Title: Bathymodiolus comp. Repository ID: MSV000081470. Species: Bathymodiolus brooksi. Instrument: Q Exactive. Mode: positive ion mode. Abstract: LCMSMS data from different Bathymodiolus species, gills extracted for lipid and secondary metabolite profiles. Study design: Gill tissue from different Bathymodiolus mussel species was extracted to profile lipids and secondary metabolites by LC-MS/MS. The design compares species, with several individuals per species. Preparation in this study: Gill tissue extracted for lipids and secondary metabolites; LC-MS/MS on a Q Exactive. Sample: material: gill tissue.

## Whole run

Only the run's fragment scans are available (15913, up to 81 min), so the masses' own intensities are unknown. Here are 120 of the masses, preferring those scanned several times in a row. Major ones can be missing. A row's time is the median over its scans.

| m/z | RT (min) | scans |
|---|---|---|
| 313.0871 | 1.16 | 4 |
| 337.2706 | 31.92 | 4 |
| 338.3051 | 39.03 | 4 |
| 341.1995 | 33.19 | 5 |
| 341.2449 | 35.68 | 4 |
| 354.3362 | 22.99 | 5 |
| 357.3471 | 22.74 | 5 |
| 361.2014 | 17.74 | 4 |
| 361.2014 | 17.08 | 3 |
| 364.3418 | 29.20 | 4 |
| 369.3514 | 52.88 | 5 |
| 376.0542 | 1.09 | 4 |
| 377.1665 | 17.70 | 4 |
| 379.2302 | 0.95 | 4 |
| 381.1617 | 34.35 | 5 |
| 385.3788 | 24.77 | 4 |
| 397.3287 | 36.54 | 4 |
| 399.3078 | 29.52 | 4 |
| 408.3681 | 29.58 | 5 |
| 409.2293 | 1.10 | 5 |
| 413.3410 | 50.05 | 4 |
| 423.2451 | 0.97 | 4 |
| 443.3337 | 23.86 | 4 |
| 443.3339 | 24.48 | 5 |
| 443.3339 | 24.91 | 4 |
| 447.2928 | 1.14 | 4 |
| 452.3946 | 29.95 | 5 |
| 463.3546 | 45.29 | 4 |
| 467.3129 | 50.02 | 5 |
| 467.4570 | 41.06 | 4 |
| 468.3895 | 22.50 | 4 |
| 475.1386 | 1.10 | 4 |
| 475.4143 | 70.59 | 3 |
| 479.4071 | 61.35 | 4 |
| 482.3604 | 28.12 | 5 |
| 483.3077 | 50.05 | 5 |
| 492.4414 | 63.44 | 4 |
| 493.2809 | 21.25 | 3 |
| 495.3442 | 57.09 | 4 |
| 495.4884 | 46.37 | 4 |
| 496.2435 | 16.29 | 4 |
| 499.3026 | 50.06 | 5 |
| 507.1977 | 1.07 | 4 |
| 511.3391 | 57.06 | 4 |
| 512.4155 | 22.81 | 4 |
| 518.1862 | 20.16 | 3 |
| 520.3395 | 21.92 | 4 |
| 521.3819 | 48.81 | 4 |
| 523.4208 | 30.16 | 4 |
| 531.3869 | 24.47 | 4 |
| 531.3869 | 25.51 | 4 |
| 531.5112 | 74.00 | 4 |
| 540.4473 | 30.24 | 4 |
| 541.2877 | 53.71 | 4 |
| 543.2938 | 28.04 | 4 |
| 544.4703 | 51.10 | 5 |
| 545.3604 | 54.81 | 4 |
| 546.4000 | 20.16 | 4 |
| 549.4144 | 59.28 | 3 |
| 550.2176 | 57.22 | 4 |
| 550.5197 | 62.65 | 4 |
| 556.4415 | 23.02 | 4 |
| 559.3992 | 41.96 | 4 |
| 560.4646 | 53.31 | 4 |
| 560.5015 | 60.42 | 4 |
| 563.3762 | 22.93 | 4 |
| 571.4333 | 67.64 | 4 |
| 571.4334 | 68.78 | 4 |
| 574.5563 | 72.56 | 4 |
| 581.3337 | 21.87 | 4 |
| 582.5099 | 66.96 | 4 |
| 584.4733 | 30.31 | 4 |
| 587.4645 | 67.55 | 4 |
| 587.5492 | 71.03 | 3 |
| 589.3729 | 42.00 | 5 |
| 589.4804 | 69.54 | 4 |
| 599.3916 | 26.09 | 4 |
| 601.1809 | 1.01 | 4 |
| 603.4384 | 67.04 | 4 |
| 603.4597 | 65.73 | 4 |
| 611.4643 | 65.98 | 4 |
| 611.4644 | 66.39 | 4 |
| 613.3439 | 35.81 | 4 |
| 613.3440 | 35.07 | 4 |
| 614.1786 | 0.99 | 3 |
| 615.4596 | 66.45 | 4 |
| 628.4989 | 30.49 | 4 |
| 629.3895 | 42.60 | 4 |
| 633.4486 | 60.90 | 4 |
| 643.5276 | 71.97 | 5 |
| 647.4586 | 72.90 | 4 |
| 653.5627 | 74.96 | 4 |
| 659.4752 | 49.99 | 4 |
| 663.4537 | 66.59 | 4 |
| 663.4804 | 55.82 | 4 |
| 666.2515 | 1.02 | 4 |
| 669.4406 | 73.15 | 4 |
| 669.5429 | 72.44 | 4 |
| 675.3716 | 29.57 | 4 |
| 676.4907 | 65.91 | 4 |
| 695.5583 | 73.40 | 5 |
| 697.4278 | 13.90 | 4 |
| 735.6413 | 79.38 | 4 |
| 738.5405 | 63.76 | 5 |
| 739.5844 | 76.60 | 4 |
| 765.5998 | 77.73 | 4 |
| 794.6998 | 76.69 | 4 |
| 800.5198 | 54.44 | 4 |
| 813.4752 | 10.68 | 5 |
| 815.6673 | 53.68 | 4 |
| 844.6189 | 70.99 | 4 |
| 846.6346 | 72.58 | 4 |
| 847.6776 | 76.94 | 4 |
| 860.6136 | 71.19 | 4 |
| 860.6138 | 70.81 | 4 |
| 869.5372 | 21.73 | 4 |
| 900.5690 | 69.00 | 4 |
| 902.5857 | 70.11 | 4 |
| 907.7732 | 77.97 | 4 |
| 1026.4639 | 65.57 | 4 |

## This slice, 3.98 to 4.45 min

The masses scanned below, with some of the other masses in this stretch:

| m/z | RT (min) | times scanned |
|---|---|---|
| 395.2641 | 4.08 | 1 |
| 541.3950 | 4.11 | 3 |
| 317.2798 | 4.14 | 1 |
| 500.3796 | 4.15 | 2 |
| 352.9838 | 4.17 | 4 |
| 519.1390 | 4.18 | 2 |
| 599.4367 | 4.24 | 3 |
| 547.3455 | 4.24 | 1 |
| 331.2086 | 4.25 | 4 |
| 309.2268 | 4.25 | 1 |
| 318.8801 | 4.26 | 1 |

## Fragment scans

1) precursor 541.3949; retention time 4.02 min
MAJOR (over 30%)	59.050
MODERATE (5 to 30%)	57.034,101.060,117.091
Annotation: [M+H]+, C27H56O10, CC(COC(C)COC(C)COC(C)CO)OCC(C)OCC(C)OCC(C)OCC(C)OCC(C)O, PPG (9) [level 2]

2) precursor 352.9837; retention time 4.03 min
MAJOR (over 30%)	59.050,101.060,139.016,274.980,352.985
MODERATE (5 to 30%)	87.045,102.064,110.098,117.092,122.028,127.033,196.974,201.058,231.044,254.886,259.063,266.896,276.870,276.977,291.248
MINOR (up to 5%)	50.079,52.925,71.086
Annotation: By mass alone: 117.092 C6H13O2+, 101.060 C5H9O2+, 87.045 C4H7O2+.

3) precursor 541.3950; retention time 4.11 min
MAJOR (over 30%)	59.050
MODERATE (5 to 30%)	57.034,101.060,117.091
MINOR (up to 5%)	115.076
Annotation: Fragments: 117.091 C6H13O2+, 115.076 C6H11O2+, 59.050 C3H7O+, 57.034 C3H5O+. C27H56O10, seen as [M+H]+. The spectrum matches PPG (9), CC(O)COC(C)COC(C)COC(C)COC(C)COC(C)COC(C)COC(C)COC(C)CO (MSI level 2).

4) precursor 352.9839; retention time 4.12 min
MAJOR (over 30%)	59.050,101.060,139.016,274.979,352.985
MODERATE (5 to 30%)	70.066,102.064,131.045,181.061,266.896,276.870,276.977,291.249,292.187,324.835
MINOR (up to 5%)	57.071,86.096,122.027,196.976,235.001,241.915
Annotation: By mass alone: 101.060 C5H9O2+, 70.066 C4H8N+.

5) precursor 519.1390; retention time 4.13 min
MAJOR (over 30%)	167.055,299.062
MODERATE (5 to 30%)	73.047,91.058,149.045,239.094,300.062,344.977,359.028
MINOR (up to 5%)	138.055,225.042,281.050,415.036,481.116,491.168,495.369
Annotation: Reads as siloxane background ion.

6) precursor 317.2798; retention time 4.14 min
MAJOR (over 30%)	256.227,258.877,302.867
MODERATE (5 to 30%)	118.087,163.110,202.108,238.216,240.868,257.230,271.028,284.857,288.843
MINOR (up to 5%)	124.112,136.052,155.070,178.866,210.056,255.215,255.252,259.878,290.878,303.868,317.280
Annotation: Tentative composition C17H37N2O3+.
Candidates for C17H36N2O3 [M+H]+, with the chance of each: CCCCCCCCCCCC(=O)NCC(O)C[N+](C)(C)[O-] (in silico), p=0.13; none of these, p=0.87

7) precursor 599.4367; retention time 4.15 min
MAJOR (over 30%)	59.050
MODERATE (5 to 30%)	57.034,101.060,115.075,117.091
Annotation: [M+H]+ of C30H62O11; a weak lead is CC(O)COC(C)COC(C)COC(C)COC(C)COCC(C)OCC(C)OCC(C)OCC(C)OCC(C)O or something close to it.

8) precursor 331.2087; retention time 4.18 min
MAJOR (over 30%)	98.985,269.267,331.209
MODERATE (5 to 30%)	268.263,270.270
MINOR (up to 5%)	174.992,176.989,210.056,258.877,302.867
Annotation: The ion is C15H32NaO6+. This ion alone may not settle the call.

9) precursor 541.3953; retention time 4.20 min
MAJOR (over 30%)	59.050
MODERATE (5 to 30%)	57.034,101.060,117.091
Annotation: Neutral formula C27H56O10 ([M+H]+); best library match PPG (9), SMILES CC(O)COC(C)COC(C)COC(C)COC(C)COC(C)COC(C)COC(C)COC(C)CO.

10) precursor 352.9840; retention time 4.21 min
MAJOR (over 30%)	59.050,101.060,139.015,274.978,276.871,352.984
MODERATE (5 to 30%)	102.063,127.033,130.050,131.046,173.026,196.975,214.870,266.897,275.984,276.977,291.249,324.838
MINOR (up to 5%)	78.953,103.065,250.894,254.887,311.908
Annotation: By mass alone: 130.050 C5H8NO3+, 101.060 C5H9O2+.

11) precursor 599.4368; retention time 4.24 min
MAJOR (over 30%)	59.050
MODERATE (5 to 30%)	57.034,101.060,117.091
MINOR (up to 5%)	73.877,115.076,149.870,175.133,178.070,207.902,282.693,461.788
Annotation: Assigned ions: 117.091 C6H13O2+, 101.060 C5H9O2+, 59.050 C3H7O+, 57.034 C3H5O+. [M+H]+ of C30H62O11; a weak lead is CC(O)COC(C)COC(C)COC(C)COC(C)COCC(C)OCC(C)OCC(C)OCC(C)OCC(C)O or something close to it. Likely class: Organooxygen compounds.

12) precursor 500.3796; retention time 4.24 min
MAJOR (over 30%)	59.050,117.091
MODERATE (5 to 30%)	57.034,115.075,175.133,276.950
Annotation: [M+NH4]+ of C24H50O9, probably PPG (8), CC(O)COC(C)COC(C)COC(C)COC(C)COC(C)COC(C)COC(C)CO. Likely class: Organooxygen compounds.
Candidates for C24H50O9 [M+NH4]+, with the chance of each: PPG (8), CC(O)COC(C)COC(C)COC(C)COC(C)COC(C)COC(C)COC(C)CO, p=0.72; CC(O)COC(C)COC(C)COC(C)COCC(C)OCC(C)OCC(C)OCC(C)O, p=0.06; none of these, p=0.22

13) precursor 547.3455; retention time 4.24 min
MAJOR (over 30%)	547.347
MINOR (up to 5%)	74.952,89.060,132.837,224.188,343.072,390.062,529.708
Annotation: Tentative composition C26H52NaO10+. This ion alone may not settle the call.

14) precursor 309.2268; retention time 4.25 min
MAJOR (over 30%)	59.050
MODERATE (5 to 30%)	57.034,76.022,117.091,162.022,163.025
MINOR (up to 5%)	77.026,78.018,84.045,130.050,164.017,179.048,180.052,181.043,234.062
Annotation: Assigned ions: 117.091 C6H13O2+, 59.050 C3H7O+, 57.034 C3H5O+. Ion C15H33O6+, likely [M+H]+ of C15H32O6; structure open. Likely class: Organooxygen compounds.

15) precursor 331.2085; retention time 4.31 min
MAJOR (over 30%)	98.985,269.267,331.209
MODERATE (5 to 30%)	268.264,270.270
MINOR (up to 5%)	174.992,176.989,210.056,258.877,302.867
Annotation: The ion is C15H32NaO6+. This ion alone may not settle the call.

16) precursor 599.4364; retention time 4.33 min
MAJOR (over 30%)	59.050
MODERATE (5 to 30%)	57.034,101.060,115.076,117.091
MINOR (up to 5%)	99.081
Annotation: [M+H]+ of C30H62O11; a weak lead is CC(O)COC(C)COC(C)COC(C)COC(C)COCC(C)OCC(C)OCC(C)OCC(C)OCC(C)O or something close to it. Likely class: Organooxygen compounds.

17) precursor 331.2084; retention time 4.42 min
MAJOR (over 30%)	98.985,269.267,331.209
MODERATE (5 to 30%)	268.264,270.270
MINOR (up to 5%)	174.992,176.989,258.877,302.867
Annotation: The ion is C15H32NaO6+. This ion alone may not settle the call.

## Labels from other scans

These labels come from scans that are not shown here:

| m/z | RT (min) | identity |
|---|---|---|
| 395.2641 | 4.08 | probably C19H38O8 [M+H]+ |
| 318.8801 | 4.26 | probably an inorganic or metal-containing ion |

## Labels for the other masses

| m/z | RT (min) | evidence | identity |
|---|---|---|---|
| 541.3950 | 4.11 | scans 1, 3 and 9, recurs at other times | putatively PPG (9), C27H56O10 [M+H]+, usually a lab contaminant (perhaps background, or a peak's tail) |
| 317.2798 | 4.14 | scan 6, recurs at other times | tentatively C17H37N2O3+ (perhaps background, or a peak's tail) |
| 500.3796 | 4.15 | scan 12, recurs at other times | likely PPG (8), C24H50O9 [M+NH4]+, usually a lab contaminant (perhaps background, or a peak's tail) |
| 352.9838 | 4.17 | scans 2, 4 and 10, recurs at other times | unassigned (perhaps background, or a peak's tail) |
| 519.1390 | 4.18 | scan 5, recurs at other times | probably a siloxane background ion (perhaps background, or a peak's tail) |
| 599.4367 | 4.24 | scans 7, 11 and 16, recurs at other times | tentatively CC(O)COC(C)COC(C)COC(C)COC(C)COCC(C)OCC(C)OCC(C)OCC(C)OCC(C)O or an isomer, C30H62O11 [M+H]+, usually a lab contaminant (perhaps background, or a peak's tail) |
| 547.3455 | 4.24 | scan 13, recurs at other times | tentatively C26H52NaO10+ (perhaps background, or a peak's tail) |
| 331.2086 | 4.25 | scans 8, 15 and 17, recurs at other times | probably C15H32NaO6+ (perhaps background, or a peak's tail) |
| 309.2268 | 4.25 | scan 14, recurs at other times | probably C15H32O6 [M+H]+ (perhaps background, or a peak's tail) |